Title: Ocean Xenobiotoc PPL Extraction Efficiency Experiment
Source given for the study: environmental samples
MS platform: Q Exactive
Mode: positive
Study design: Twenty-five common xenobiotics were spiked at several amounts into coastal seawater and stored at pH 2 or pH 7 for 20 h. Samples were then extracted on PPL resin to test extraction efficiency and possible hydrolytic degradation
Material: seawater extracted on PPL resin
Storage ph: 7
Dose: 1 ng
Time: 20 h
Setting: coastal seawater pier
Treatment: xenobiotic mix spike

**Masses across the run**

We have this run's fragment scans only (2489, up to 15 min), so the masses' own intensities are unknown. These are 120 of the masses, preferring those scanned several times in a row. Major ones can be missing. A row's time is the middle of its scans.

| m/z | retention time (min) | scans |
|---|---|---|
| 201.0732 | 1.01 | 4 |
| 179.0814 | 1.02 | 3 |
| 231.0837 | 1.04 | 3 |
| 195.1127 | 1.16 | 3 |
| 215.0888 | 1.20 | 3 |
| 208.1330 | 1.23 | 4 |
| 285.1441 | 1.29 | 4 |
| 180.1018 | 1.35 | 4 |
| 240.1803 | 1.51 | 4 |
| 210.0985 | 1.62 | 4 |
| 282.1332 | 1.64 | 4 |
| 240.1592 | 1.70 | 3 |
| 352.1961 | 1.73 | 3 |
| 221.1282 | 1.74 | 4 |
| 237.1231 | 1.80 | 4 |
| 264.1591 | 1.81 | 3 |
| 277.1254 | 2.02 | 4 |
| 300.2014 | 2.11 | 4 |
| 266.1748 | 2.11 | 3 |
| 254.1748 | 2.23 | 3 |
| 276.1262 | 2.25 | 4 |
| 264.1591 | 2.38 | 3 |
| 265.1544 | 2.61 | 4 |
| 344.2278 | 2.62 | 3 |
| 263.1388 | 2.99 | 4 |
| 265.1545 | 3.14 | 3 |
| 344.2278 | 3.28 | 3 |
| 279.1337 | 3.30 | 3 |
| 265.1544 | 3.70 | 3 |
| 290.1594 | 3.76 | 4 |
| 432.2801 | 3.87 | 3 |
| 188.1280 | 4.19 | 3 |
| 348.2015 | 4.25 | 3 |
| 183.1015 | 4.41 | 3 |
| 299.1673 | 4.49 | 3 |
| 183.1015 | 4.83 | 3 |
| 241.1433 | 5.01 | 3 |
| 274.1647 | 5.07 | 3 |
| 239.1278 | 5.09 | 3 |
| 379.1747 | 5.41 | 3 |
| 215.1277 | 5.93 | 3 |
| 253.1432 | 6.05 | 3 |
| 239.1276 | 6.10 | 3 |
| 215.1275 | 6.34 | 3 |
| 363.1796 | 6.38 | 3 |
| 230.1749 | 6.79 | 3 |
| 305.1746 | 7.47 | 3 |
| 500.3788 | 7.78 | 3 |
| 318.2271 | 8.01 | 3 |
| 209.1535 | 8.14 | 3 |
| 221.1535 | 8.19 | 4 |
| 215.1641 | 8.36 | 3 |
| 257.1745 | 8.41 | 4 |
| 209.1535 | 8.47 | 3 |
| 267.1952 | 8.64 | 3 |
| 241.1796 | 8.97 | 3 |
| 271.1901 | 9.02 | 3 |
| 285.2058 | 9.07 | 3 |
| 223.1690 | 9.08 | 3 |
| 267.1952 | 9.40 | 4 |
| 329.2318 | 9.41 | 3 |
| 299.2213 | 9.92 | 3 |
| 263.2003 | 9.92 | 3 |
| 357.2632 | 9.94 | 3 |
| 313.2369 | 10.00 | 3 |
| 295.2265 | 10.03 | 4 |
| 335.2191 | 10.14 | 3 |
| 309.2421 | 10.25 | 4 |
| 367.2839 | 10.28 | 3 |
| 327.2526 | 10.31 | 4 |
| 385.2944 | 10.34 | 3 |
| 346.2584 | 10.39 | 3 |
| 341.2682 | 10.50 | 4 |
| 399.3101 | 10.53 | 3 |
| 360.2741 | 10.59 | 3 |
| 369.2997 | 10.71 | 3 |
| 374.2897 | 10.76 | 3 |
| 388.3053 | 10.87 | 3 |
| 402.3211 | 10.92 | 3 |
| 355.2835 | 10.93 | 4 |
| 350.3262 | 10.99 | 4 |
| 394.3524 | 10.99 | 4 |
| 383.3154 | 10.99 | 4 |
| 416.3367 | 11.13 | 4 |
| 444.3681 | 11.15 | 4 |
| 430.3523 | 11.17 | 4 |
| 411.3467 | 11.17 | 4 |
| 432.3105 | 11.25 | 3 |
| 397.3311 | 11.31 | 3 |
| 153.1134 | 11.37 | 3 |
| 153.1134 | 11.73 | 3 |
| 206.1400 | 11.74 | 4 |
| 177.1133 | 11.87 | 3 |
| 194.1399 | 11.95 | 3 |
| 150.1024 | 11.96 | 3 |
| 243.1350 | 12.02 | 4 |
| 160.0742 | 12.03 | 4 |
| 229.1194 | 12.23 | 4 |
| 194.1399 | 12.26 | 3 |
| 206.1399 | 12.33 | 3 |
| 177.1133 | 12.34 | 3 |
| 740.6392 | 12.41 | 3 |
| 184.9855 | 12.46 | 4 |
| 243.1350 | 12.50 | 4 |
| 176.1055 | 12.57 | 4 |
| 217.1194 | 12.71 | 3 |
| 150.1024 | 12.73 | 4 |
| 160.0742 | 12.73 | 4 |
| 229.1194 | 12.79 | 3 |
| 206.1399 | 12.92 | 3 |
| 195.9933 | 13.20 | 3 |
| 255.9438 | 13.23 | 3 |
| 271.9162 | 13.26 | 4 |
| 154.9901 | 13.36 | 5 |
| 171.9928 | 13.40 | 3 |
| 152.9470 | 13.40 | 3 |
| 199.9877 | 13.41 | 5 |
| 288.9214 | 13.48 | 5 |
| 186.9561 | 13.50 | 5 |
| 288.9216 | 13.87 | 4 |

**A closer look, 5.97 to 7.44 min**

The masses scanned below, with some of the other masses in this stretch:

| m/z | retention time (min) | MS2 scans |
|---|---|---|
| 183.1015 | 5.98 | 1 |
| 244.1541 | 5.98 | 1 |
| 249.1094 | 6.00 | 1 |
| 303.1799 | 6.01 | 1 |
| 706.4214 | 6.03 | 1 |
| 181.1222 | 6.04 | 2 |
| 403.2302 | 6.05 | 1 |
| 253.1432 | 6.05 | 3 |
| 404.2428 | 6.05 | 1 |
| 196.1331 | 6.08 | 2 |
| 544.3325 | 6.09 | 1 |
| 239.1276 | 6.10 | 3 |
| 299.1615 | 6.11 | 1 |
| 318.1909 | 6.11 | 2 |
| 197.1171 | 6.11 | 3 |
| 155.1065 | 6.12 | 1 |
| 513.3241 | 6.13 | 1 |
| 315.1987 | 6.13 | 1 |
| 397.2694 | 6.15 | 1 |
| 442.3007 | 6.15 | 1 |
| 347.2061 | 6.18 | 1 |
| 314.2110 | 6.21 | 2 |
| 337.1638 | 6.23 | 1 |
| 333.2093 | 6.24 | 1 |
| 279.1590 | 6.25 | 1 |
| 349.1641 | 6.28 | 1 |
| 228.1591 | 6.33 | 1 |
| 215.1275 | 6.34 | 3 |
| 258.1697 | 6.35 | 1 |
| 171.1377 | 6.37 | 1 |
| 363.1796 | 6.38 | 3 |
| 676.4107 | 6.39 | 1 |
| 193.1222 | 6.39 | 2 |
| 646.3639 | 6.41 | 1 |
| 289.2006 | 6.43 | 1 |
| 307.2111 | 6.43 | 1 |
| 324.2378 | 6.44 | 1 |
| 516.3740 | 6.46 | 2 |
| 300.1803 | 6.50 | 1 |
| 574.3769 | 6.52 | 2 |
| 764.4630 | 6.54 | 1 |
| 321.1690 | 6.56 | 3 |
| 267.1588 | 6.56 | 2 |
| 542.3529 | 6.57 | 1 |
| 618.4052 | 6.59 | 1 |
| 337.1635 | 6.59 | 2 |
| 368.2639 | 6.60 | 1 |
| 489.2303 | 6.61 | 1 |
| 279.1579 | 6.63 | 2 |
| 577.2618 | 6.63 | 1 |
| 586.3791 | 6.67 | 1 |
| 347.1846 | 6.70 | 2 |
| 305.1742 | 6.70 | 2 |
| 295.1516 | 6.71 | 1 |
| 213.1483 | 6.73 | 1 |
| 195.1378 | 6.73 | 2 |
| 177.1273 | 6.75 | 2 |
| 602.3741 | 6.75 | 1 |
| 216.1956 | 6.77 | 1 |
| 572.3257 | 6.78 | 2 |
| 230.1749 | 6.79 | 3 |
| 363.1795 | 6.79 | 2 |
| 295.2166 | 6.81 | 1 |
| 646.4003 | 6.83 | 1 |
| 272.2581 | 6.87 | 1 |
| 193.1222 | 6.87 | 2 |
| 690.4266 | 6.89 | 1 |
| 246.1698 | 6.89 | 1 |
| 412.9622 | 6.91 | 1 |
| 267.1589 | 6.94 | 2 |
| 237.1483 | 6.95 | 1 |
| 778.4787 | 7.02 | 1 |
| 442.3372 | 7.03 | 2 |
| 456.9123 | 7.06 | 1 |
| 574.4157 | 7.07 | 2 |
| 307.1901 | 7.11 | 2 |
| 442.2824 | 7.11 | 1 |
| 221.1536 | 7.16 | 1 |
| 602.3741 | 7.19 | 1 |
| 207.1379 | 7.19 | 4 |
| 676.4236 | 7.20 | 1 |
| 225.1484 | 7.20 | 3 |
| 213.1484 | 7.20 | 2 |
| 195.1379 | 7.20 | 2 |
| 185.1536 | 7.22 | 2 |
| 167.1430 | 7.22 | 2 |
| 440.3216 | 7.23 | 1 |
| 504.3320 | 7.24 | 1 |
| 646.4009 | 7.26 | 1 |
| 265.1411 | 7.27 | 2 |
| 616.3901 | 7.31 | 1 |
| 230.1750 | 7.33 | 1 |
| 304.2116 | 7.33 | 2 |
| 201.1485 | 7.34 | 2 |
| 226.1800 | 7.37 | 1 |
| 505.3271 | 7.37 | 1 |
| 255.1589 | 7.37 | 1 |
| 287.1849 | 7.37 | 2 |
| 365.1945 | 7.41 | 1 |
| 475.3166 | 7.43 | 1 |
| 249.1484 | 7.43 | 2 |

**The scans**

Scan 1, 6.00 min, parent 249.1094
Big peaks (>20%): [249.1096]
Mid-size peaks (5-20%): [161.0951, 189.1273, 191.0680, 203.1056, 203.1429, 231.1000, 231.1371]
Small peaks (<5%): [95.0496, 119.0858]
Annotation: C12H18NaO4+; most likely C12H18O4 as [M+Na]+. No structure assigned. This ion alone may not settle the call. (p = 0.78).
Annotated peaks: m/z 95.0496 C6H7O+; m/z 119.0858 C9H11+; m/z 191.0680 C9H12NaO3+; m/z 203.1056 C11H16NaO2+; m/z 231.1000 C12H16NaO3+; m/z 249.1096 C12H18NaO4+ precursor

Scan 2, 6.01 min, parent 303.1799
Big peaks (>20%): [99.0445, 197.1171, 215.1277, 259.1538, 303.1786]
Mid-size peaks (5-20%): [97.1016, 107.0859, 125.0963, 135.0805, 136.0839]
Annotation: C15H27O6+; most likely C15H26O6 as [M+H]+. No structure assigned. (p = 0.89).
Annotated peaks: m/z 97.1016 C7H13+; m/z 99.0445 C5H7O2+; m/z 107.0859 C8H11+; m/z 125.0963 C8H13O+; m/z 135.0805 C9H11O+; m/z 197.1171 C11H17O3+; m/z 215.1277 C11H19O4+; m/z 259.1538 C13H23O5+; m/z 303.1786 C15H27O6+ precursor
Structure candidates for C15H26O6 [M+H]+, most likely first: 0.17 O=C1CCCCCCCC(=O)OCCOCCOCCO1 (in silico); 0.83 not listed

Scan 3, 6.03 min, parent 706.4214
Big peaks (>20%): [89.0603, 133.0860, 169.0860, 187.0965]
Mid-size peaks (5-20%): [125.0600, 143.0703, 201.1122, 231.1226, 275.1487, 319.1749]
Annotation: C31H64NO16+; most likely C31H60O16 as [M+NH4]+. No structure assigned. (p = 0.88).
Annotated peaks: m/z 89.0603 C4H9O2+; m/z 125.0600 C7H9O2+; m/z 143.0703 C7H11O3+; m/z 169.0860 C9H13O3+; m/z 187.0965 C9H15O4+; m/z 201.1122 C10H17O4+; m/z 231.1226 C11H19O5+; m/z 275.1487 C13H23O6+; m/z 319.1749 C15H27O7+
Structure candidates for C31H60O16 [M+NH4]+, most likely first: 0.12 O=C(O)CCCCCC(=O)OCCOCCOCCOCCOCCOCCOCCOCCOCCOCCOCCOCCO (in silico); 0.04 O=C(CCCCCC(=O)OCCOCCOCCOCCOCCOCCO)OCCOCCOCCOCCOCCOCCO (in silico); 0.84 not listed

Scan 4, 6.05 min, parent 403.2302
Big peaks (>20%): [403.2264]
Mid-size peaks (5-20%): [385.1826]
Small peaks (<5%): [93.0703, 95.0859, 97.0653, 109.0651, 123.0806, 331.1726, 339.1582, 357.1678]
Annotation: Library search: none. No confident formula. Fragments with one fitting formula: 109.0651 C7H9O+, 97.0653 C6H9O+, 95.0859 C7H11+, 93.0703 C7H9+.

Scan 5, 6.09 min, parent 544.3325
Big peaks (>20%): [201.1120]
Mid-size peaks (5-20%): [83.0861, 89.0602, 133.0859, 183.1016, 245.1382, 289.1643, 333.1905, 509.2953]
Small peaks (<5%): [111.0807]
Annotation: [M+NH4]+ of C24H46O12; best candidate, uncertain: O=C(CCCCCCC(=O)OCCOCCOCCOCCO)OCCOCCOCCOCCO. (p = 0.62). Likely class: Fatty Acyls.
Annotated peaks: m/z 83.0861 C6H11+; m/z 89.0602 C4H9O2+; m/z 183.1016 C10H15O3+; m/z 201.1120 C10H17O4+; m/z 245.1382 C12H21O5+; m/z 289.1643 C14H25O6+; m/z 509.2953 C24H45O11+
Structure candidates for C24H46O12 [M+NH4]+, most likely first: 0.62 O=C(CCCCCCC(=O)OCCOCCOCCOCCO)OCCOCCOCCOCCO; 0.38 not listed

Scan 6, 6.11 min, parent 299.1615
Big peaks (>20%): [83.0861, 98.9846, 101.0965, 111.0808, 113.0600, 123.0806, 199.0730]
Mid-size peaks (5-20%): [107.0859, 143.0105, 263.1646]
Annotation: [M+H]+ of C12H27O6P; best candidate, uncertain: Bis(2-butoxyethyl) hydrogen phosphate, CCCCOCCOP(=O)(O)OCCOCCCC. (p = 0.58). Likely class: Organic phosphoric acids and derivatives.
Annotated peaks: m/z 83.0861 C6H11+; m/z 98.9846 H4O4P+; m/z 101.0965 C6H13O+; m/z 107.0859 C8H11+; m/z 111.0808 C7H11O+; m/z 113.0600 C6H9O2+; m/z 143.0105 C2H8O5P+; m/z 199.0730 C6H16O5P+
Structure candidates for C12H27O6P [M+H]+, most likely first: 0.58 Bis(2-butoxyethyl) hydrogen phosphate, CCCCOCCOP(=O)(O)OCCOCCCC; 0.42 not listed

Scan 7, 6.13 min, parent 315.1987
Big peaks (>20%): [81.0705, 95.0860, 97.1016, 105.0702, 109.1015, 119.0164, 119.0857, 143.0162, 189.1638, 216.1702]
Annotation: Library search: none. Formula candidates: C17H31O3S+ 0.85. Assuming C17H31O3S+: fragment formulas: 189.1638 C14H21+, 143.0162 C6H7O2S+, 119.0857 C9H11+, 119.0164 C4H7O2S+, 109.1015 C8H13+, 105.0702 C8H9+, 97.1016 C7H13+, 95.0860 C7H11+, 81.0705 C6H9+.

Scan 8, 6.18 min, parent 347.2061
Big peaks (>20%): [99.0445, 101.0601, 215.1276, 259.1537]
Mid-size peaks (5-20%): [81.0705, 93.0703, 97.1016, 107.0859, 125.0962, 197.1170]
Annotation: Tentatively 1,4,7,10,13-pentaoxacyclodocosane-14,22-dione, O=C1CCCCCCCC(=O)OCCOCCOCCOCCO1 or a related isomer (C17H30O7, [M+H]+). (p = 0.51).
Annotated peaks: m/z 81.0705 C6H9+; m/z 93.0703 C7H9+; m/z 97.1016 C7H13+; m/z 99.0445 C5H7O2+; m/z 101.0601 C5H9O2+; m/z 107.0859 C8H11+; m/z 125.0962 C8H13O+; m/z 197.1170 C11H17O3+; m/z 215.1276 C11H19O4+; m/z 259.1537 C13H23O5+
Structure candidates, most likely first: 0.27 1,4,7,10,13-pentaoxacyclodocosane-14,22-dione, O=C1CCCCCCCC(=O)OCCOCCOCCOCCO1 as [M+H]+; 0.06 bis[2-(2-hydroxyethoxy)ethyl] nonanedioate, O=C(CCCCCCCC(=O)OCCOCCO)OCCOCCO as [M+H-H2O]+; 0.67 not listed

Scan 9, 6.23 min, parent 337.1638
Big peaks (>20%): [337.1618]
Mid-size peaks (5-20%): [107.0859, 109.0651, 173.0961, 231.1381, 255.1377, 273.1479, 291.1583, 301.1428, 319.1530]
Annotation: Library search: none. No confident formula. Precursor loses 2 H2O to 301.1428, CH2O2 to 291.1583, CH2O2 + H2O to 273.1479. Fragments with one fitting formula: 173.0961 C12H13O+, 109.0651 C7H9O+, 107.0859 C8H11+.

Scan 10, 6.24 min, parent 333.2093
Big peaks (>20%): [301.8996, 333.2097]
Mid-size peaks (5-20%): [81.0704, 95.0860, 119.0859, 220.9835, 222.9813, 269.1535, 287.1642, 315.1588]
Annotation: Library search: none. No confident formula. Fragments with one fitting formula: 119.0859 C9H11+, 95.0860 C7H11+, 81.0704 C6H9+.

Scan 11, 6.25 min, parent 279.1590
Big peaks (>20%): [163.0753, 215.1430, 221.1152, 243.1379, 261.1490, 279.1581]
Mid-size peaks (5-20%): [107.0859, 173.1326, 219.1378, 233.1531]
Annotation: C16H23O4+; most likely C16H22O4 as [M+H]+. No structure assigned. (p = 0.84).
Annotated peaks: m/z 107.0859 C8H11+; m/z 163.0753 C10H11O2+; m/z 173.1326 C13H17+; m/z 215.1430 C15H19O+; m/z 219.1378 C14H19O2+; m/z 243.1379 C16H19O2+; m/z 261.1490 C16H21O3+; m/z 279.1581 C16H23O4+ precursor

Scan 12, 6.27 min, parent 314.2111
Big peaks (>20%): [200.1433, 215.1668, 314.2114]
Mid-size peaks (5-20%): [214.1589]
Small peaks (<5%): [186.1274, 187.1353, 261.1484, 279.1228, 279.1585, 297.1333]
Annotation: C20H28NO2+; most likely C20H27NO2 as [M+H]+. No structure assigned. (p = 0.72).
Annotated peaks: m/z 200.1433 C14H18N+; m/z 214.1589 C15H20N+; m/z 215.1668 C15H21N+•; m/z 314.2114 C20H28NO2+ precursor

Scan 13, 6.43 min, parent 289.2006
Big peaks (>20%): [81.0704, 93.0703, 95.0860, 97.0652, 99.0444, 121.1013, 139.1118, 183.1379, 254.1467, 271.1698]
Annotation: Tentative composition C15H29O5+. (p = 0.75).
Annotated peaks: m/z 81.0704 C6H9+; m/z 93.0703 C7H9+; m/z 95.0860 C7H11+; m/z 97.0652 C6H9O+; m/z 99.0444 C5H7O2+; m/z 139.1118 C9H15O+; m/z 183.1379 C11H19O2+
Structure candidates for C15H28O5 [M+H]+, most likely first: 0.12 C=CCCCCCCC(=O)OCCOCCOCCO (in silico); 0.88 not listed

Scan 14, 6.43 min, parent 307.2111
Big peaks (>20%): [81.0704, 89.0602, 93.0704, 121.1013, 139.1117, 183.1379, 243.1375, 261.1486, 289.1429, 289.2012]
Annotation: C15H31O6+; most likely C15H30O6 as [M+H]+. No structure assigned. (p = 0.97). Likely class: Fatty Acyls.
Annotated peaks: m/z 81.0704 C6H9+; m/z 89.0602 C4H9O2+; m/z 93.0704 C7H9+; m/z 139.1117 C9H15O+; m/z 289.2012 C15H29O5+
Structure candidates for C15H30O6 [M+H]+, most likely first: 0.10 O=C(CCCCCCCCO)OCCOCCOCCO (in silico); 0.90 not listed

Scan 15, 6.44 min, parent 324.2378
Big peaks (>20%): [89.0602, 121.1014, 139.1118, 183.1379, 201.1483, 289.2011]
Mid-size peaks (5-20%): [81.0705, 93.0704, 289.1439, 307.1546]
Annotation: Appears at about the same time as scan 14, and the two masses fit one molecule, C15H30O6, as [M+H]+ there and [M+NH4]+ here. The ion is then C15H34NO6+.
Annotated peaks: m/z 81.0705 C6H9+; m/z 89.0602 C4H9O2+; m/z 93.0704 C7H9+; m/z 139.1118 C9H15O+; m/z 289.2011 C15H29O5+
Structure candidates for C15H30O6 [M+NH4]+, most likely first: 0.07 O=C(CCCCCCCCO)OCCOCCOCCO (in silico); 0.03 O=C(O)CCCCCCCCOCCOCCOCCO (in silico); 0.90 not listed

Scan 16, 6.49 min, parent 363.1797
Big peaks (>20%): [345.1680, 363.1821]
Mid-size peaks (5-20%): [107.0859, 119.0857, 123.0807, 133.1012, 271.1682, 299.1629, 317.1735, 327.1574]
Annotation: C20H27O6+; most likely C20H26O6 as [M+H]+. No structure assigned. (p = 0.91).
Annotated peaks: m/z 107.0859 C8H11+; m/z 119.0857 C9H11+; m/z 363.1821 C20H27O6+ precursor

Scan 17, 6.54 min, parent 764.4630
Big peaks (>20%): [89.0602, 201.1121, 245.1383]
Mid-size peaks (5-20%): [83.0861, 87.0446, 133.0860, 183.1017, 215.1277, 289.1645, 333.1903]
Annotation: C34H70NO17+; most likely C34H66O17 as [M+NH4]+. No structure assigned. (p = 0.83).
Annotated peaks: m/z 83.0861 C6H11+; m/z 87.0446 C4H7O2+; m/z 89.0602 C4H9O2+; m/z 183.1017 C10H15O3+; m/z 201.1121 C10H17O4+; m/z 215.1277 C11H19O4+; m/z 245.1383 C12H21O5+; m/z 289.1645 C14H25O6+
Structure candidates for C34H66O17 [M+NH4]+, most likely first: 0.15 O=C(O)CCCCCCC(=O)OCCOCCOCCOCCOCCOCCOCCOCCOCCOCCOCCOCCOCCO (in silico); 0.85 not listed

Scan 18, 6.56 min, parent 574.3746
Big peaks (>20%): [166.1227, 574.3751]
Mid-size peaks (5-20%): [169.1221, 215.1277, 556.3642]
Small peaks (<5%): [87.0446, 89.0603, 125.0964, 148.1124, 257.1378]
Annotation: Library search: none. Formula candidates: C33H52NO7+ 0.76. Assuming C33H52NO7+: peaks explained: 556.3642 C33H50NO6+, 215.1277 C11H19O4+, 169.1221 C10H17O2+, 166.1227 C10H16NO+.

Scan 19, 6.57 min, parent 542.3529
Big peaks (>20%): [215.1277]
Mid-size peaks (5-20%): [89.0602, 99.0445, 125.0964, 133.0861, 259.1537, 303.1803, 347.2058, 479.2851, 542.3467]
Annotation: C25H52NO11+; most likely C25H48O11 as [M+NH4]+. No structure assigned. (p = 0.84).
Annotated peaks: m/z 89.0602 C4H9O2+; m/z 99.0445 C5H7O2+; m/z 125.0964 C8H13O+; m/z 215.1277 C11H19O4+; m/z 259.1537 C13H23O5+; m/z 479.2851 C23H43O10+

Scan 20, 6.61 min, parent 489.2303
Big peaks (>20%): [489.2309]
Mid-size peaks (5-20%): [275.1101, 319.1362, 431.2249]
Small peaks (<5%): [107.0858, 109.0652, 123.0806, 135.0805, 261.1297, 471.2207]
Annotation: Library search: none. Formula candidates: C27H37O6S+ 0.54; C21H38NaO11+ 0.45. Assuming C27H37O6S+: peaks explained: 471.2207 C27H35O5S+, 431.2249 C25H35O4S+, 319.1362 C18H23O3S+, 275.1101 C16H19O2S+, 135.0805 C9H11O+, 109.0652 C7H9O+, 107.0858 C8H11+. Precursor loses H2O to 471.2207.

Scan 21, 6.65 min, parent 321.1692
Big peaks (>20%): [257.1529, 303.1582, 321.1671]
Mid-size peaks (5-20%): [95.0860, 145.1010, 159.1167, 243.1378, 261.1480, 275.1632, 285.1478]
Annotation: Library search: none. No confident formula. Precursor loses 2 H2O to 285.1478, C2H4O2 to 261.1480, CH2O2 + H2O to 257.1529, C6H10O5 to 159.1167. Fragments with one fitting formula: 159.1167 C12H15+, 145.1010 C11H13+, 95.0860 C7H11+.

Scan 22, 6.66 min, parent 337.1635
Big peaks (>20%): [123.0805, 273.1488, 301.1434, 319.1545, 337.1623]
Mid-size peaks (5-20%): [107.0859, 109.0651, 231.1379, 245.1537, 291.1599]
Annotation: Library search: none. Formula candidates: C18H25O6+ 0.88. If right, neutral C18H24O6, [M+H]+. Assuming C18H25O6+: fragments: 319.1545 C18H23O5+, 301.1434 C18H21O4+, 291.1599 C17H23O4+, 273.1488 C17H21O3+, 245.1537 C16H21O2+, 231.1379 C15H19O2+, 109.0651 C7H9O+, 107.0859 C8H11+. Precursor loses H2O to 319.1545, 2 H2O to 301.1434, CH2O2 to 291.1599, CH2O2 + H2O to 273.1488.

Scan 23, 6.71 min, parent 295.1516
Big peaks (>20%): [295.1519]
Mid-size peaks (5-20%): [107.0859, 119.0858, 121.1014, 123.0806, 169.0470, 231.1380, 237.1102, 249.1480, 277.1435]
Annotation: Tentative composition C14H24NaO5+. A better scan would help confirm this. (p = 0.87).
Annotated peaks: m/z 107.0859 C8H11+; m/z 119.0858 C9H11+; m/z 169.0470 C6H10NaO4+; m/z 237.1102 C11H18NaO4+; m/z 295.1519 C14H24NaO5+ precursor

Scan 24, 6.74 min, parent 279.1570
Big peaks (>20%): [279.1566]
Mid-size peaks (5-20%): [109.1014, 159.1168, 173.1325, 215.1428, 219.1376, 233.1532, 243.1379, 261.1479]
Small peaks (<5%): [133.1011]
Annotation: Tentative composition C14H24NaO4+. A better scan would help confirm this. (p = 0.58).
Annotated peaks: m/z 109.1014 C8H13+; m/z 159.1168 C12H15+; m/z 173.1325 C13H17+; m/z 219.1376 C14H19O2+; m/z 279.1566 C14H24NaO4+ precursor

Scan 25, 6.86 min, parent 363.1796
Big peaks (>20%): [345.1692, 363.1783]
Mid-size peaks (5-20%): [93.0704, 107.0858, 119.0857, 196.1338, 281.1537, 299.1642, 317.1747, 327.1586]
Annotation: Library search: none. No confident formula. Precursor loses H2O to 345.1692, 2 H2O to 327.1586, CH2O2 to 317.1747, CH2O2 + H2O to 299.1642. Fragments with one fitting formula: 119.0857 C9H11+, 107.0858 C8H11+, 93.0704 C7H9+.

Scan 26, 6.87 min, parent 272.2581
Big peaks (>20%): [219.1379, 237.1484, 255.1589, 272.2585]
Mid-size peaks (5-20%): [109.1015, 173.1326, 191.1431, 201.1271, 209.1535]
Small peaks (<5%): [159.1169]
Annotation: Tentative composition C16H34NO2+.

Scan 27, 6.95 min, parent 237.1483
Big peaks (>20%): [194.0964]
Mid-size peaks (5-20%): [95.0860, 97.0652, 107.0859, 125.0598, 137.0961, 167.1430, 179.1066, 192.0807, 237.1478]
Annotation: C14H21O3+; most likely C14H20O3 as [M+H]+. No structure assigned. Some main peaks are unassigned, so the spectrum may be mixed.

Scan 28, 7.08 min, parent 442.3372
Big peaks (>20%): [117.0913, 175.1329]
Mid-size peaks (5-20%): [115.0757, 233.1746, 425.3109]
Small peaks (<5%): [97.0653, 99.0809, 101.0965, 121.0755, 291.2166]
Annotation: Likely PPG (7), CC(O)COC(C)COC(C)COC(C)COC(C)COC(C)COC(C)CO or a close isomer (C21H44O8, [M+NH4]+). (p = 0.78). Likely class: Organooxygen compounds.
Annotated peaks: m/z 99.0809 C6H11O+; m/z 115.0757 C6H11O2+; m/z 117.0913 C6H13O2+; m/z 175.1329 C9H19O3+; m/z 233.1746 C12H25O4+; m/z 425.3109 C21H45O8+
Structure candidates for C21H44O8 [M+NH4]+, most likely first: 0.43 PPG (7), CC(O)COC(C)COC(C)COC(C)COC(C)COC(C)COC(C)CO; 0.10 OCCCOCCCOCCCOCCCOCCCOCCCOCCCO; 0.07 CC(O)COCC(C)OCC(C)OCC(C)OCC(C)OCC(C)OCC(C)O; 0.40 not listed

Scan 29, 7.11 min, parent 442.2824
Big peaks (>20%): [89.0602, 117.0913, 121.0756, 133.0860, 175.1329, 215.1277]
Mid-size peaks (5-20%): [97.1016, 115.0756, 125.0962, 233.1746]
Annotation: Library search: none. No confident formula. Fragments with one fitting formula: 125.0962 C8H13O+, 117.0913 C6H13O2+, 115.0756 C6H11O2+, 97.1016 C7H13+, 89.0602 C4H9O2+.

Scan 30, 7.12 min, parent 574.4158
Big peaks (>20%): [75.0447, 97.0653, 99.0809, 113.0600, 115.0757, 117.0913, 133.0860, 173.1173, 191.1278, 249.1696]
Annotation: C27H60NO11+; most likely C27H56O11 as [M+NH4]+. No structure assigned. (p = 0.93).
Annotated peaks: m/z 75.0447 C3H7O2+; m/z 97.0653 C6H9O+; m/z 99.0809 C6H11O+; m/z 113.0600 C6H9O2+; m/z 115.0757 C6H11O2+; m/z 117.0913 C6H13O2+; m/z 173.1173 C9H17O3+; m/z 191.1278 C9H19O4+; m/z 249.1696 C12H25O5+

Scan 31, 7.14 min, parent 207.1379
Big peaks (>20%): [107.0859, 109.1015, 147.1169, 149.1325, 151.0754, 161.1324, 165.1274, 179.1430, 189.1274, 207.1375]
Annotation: Ion formula C13H19O2+; adduct and structure open. (p = 1.00).
Annotated peaks: m/z 107.0859 C8H11+; m/z 109.1015 C8H13+; m/z 147.1169 C11H15+; m/z 149.1325 C11H17+; m/z 151.0754 C9H11O2+; m/z 161.1324 C12H17+; m/z 165.1274 C11H17O+; m/z 179.1430 C12H19O+; m/z 189.1274 C13H17O+; m/z 207.1375 C13H19O2+ precursor

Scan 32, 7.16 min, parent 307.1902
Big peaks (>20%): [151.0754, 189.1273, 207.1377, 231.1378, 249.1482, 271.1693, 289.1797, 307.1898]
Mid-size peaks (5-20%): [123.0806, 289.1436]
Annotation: Ion formula C18H27O4+; adduct and structure open. (p = 1.00).
Annotated peaks: m/z 151.0754 C9H11O2+; m/z 189.1273 C13H17O+; m/z 207.1377 C13H19O2+; m/z 231.1378 C15H19O2+; m/z 249.1482 C15H21O3+; m/z 271.1693 C18H23O2+; m/z 289.1797 C18H25O3+; m/z 307.1898 C18H27O4+ precursor

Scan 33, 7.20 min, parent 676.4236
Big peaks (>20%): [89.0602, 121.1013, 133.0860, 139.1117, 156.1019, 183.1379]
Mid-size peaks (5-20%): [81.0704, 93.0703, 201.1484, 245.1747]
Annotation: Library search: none. No confident formula. Fragments with one fitting formula: 156.1019 C8H14NO2+, 139.1117 C9H15O+, 93.0703 C7H9+, 89.0602 C4H9O2+, 81.0704 C6H9+.

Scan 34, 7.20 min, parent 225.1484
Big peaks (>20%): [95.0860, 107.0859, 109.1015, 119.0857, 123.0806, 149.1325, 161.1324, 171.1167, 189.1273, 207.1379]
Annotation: C13H21O3+; most likely C13H20O3 as [M+H]+. No structure assigned. (p = 0.88).
Annotated peaks: m/z 95.0860 C7H11+; m/z 107.0859 C8H11+; m/z 109.1015 C8H13+; m/z 119.0857 C9H11+; m/z 149.1325 C11H17+; m/z 161.1324 C12H17+; m/z 171.1167 C13H15+; m/z 189.1273 C13H17O+; m/z 207.1379 C13H19O2+

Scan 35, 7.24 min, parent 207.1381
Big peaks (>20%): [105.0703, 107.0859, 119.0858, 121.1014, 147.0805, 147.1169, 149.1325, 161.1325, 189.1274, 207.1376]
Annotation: Ion formula C13H19O2+; adduct and structure open. (p = 1.00).
Annotated peaks: m/z 105.0703 C8H9+; m/z 107.0859 C8H11+; m/z 119.0858 C9H11+; m/z 147.0805 C10H11O+; m/z 147.1169 C11H15+; m/z 149.1325 C11H17+; m/z 161.1325 C12H17+; m/z 189.1274 C13H17O+; m/z 207.1376 C13H19O2+ precursor

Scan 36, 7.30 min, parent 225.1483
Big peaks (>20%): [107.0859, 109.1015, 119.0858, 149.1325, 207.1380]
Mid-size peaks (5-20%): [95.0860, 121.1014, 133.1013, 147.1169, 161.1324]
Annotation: Level 3: related to the [M+H-H2O]+ ion of 5-(6-Methyl-6-hydroxyheptyl)furan-2(5H)-one, CC(C)(O)CCCCCC1C=CC(=O)O1, with +CH2O (+30.0106 Da). That gives C13H21O3+. The formula is firmer than the structure.
Annotated peaks: m/z 95.0860 C7H11+; m/z 107.0859 C8H11+; m/z 109.1015 C8H13+; m/z 119.0858 C9H11+; m/z 147.1169 C11H15+; m/z 149.1325 C11H17+; m/z 207.1380 C13H19O2+

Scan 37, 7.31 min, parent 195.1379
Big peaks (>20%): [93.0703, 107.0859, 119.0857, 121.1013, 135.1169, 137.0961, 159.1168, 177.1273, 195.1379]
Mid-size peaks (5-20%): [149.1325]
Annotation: Ion formula C12H19O2+; adduct and structure open. (p = 1.00).
Annotated peaks: m/z 93.0703 C7H9+; m/z 107.0859 C8H11+; m/z 119.0857 C9H11+; m/z 135.1169 C10H15+; m/z 137.0961 C9H13O+; m/z 149.1325 C11H17+; m/z 159.1168 C12H15+; m/z 177.1273 C12H17O+; m/z 195.1379 C12H19O2+ precursor

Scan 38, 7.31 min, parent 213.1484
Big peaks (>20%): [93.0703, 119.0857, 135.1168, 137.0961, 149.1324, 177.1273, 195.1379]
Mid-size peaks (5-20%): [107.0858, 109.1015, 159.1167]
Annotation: Ion formula C12H21O3+; adduct and structure open. (p = 1.00).
Annotated peaks: m/z 93.0703 C7H9+; m/z 107.0858 C8H11+; m/z 109.1015 C8H13+; m/z 119.0857 C9H11+; m/z 135.1168 C10H15+; m/z 137.0961 C9H13O+; m/z 149.1324 C11H17+; m/z 159.1167 C12H15+; m/z 177.1273 C12H17O+; m/z 195.1379 C12H19O2+

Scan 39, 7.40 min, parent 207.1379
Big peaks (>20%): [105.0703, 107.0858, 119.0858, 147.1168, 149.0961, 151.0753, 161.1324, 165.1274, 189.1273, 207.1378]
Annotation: Ion formula C13H19O2+; adduct and structure open. (p = 1.00).
Annotated peaks: m/z 105.0703 C8H9+; m/z 107.0858 C8H11+; m/z 119.0858 C9H11+; m/z 147.1168 C11H15+; m/z 149.0961 C10H13O+; m/z 151.0753 C9H11O2+; m/z 161.1324 C12H17+; m/z 165.1274 C11H17O+; m/z 189.1273 C13H17O+; m/z 207.1378 C13H19O2+ precursor

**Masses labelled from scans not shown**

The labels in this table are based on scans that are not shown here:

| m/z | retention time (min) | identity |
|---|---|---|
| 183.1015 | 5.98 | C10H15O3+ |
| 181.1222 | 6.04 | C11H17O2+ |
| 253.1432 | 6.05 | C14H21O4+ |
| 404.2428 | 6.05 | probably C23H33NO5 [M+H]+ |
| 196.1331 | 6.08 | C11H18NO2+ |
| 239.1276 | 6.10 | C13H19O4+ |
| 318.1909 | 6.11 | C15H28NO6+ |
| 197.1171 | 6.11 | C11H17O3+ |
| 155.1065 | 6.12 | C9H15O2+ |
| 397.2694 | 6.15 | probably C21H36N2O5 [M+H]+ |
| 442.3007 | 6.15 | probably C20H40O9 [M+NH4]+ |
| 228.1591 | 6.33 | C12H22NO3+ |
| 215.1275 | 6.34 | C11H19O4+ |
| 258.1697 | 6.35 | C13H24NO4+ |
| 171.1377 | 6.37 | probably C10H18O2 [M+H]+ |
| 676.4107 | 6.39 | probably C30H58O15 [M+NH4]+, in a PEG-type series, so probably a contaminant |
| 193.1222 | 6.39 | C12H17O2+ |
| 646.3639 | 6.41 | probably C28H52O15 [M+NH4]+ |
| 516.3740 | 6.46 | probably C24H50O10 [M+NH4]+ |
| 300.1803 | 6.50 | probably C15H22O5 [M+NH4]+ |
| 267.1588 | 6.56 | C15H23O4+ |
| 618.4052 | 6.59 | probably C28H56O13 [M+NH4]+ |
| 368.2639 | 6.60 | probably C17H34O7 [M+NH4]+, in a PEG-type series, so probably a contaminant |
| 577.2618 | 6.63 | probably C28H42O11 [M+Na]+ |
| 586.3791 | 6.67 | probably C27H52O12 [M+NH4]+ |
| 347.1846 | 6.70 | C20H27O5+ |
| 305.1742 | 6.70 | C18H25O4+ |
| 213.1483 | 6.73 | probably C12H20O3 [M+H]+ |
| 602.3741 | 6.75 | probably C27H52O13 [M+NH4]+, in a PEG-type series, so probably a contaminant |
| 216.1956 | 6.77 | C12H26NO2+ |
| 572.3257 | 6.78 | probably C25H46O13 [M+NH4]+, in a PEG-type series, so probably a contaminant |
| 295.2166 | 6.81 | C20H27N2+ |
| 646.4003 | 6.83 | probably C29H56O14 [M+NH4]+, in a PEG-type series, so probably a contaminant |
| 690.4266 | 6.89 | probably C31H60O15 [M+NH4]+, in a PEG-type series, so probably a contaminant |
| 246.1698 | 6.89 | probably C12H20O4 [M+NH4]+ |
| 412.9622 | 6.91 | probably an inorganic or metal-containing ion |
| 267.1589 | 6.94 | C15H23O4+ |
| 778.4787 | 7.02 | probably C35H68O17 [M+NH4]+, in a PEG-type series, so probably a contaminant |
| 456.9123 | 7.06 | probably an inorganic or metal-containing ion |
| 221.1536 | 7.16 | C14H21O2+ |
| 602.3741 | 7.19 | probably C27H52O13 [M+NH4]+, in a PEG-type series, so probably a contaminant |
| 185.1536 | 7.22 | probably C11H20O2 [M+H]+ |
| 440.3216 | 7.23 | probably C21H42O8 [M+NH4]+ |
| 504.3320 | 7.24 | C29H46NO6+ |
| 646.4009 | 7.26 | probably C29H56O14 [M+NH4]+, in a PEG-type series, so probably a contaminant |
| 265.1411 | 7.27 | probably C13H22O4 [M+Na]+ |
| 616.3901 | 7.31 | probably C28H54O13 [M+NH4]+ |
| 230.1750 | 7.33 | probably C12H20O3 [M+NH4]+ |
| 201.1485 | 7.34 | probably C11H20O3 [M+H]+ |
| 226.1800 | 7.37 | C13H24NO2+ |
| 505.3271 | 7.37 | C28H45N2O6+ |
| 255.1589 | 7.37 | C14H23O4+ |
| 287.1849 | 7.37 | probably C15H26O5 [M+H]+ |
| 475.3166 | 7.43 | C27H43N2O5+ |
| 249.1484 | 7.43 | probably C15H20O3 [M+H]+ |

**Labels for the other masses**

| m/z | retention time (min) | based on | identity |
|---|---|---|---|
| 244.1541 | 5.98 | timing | probably [M+NH4]+ of the molecule that gives 249.1094 (C12H18O4) |
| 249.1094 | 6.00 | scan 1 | probably C12H18O4 [M+Na]+ |
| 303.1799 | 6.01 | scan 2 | probably C15H26O6 [M+H]+ |
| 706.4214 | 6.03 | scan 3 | probably C31H60O16 [M+NH4]+, in a PEG-type series, so probably a contaminant |
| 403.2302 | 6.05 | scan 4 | unknown |
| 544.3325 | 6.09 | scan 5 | tentatively O=C(CCCCCCC(=O)OCCOCCOCCOCCO)OCCOCCOCCOCCO, C24H46O12 [M+NH4]+, usually a lab contaminant |
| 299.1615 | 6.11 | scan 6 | tentatively Bis(2-butoxyethyl) hydrogen phosphate, C12H27O6P [M+H]+, usually a lab contaminant |
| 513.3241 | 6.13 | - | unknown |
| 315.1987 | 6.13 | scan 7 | unknown |
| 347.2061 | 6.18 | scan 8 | tentatively 1,4,7,10,13-pentaoxacyclodocosane-14,22-dione or an isomer, C17H30O7 [M+H]+, usually a lab contaminant |
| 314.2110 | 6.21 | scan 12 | probably C20H27NO2 [M+H]+ |
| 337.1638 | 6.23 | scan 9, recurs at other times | unknown (perhaps background, or a peak's tail) |
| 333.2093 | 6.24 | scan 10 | unknown |
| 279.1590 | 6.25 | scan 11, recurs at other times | probably C16H22O4 [M+H]+ (perhaps background, or a peak's tail) |
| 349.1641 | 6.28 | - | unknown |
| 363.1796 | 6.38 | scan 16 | probably C20H26O6 [M+H]+ |
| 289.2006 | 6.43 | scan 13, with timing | probably [M+H-H2O]+ of the molecule that gives 307.2111 (C15H30O6) |
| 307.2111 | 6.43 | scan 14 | probably C15H30O6 [M+H]+ |
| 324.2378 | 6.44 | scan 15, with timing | probably [M+NH4]+ of the molecule that gives 307.2111 (C15H30O6) |
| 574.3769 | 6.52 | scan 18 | unknown |
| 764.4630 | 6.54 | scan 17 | probably C34H66O17 [M+NH4]+, in a PEG-type series, so probably a contaminant |
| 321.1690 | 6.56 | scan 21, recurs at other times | unknown (perhaps background, or a peak's tail) |
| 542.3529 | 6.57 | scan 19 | probably C25H48O11 [M+NH4]+ |
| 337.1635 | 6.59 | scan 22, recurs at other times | unknown (perhaps background, or a peak's tail) |
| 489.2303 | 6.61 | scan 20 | unknown |
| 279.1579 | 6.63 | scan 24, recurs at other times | tentatively C14H24NaO4+ (perhaps background, or a peak's tail) |
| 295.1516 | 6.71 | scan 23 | tentatively C14H24NaO5+ |
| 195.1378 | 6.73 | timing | probably [M+H-H2O]+ of the molecule that gives 213.1483 (C12H20O3) |
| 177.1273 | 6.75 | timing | probably [M+H-2H2O]+ of the molecule that gives 213.1483 (C12H20O3) |
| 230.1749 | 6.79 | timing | probably [M+NH4]+ of the molecule that gives 213.1483 (C12H20O3) |
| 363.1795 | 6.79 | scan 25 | unknown |
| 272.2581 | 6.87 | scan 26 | tentatively C16H34NO2+ |
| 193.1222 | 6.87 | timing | probably [M+H-2H2O]+ of the molecule that gives 246.1698 (C12H20O4) |
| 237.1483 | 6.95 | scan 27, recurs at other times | probably C14H20O3 [M+H]+ (the spectrum may be mixed) (perhaps background, or a peak's tail) |
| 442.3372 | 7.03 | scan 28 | likely PPG (7) or an isomer, C21H44O8 [M+NH4]+, usually a lab contaminant |
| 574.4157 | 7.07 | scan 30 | probably C27H56O11 [M+NH4]+ |
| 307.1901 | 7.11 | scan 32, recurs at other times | C18H27O4+ (perhaps background, or a peak's tail) |
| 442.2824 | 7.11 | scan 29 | unknown |
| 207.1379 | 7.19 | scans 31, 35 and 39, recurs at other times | C13H19O2+ (perhaps background, or a peak's tail) |
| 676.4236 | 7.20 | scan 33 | unknown |
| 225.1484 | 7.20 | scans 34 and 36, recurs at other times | probably C13H20O3 [M+H]+ (perhaps background, or a peak's tail) |
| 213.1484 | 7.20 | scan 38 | C12H21O3+ |
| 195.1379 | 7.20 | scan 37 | C12H19O2+ |
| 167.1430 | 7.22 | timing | probably [M+H-H2O]+ of the molecule that gives 185.1536 (C11H20O2) |
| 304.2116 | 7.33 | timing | probably [M+NH4]+ of the molecule that gives 287.1849 (C15H26O5) |
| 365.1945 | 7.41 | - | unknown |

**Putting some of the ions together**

- At 6.00 min, 2 masses probably come from one molecule, C12H18O4: 249.1094 [M+Na]+ and 244.1541 [M+NH4]+.
- At 6.43 min, 3 masses probably come from one molecule, C15H30O6: 307.2111 [M+H]+, 324.2378 [M+NH4]+ and 289.2006 [M+H-H2O]+.
- At 6.73 min, 4 masses probably come from one molecule, C12H20O3: 213.1483 [M+H]+, 230.1749 [M+NH4]+, 195.1378 [M+H-H2O]+ and 177.1273 [M+H-2H2O]+.
- At 6.89 min, 2 masses probably come from one molecule, C12H20O4: 246.1698 [M+NH4]+ and 193.1222 [M+H-2H2O]+.
- At 7.22 min, 2 masses probably come from one molecule, C11H20O2: 185.1536 [M+H]+ and 167.1430 [M+H-H2O]+.
- At 7.37 min, 2 masses probably come from one molecule, C15H26O5: 287.1849 [M+H]+ and 304.2116 [M+NH4]+.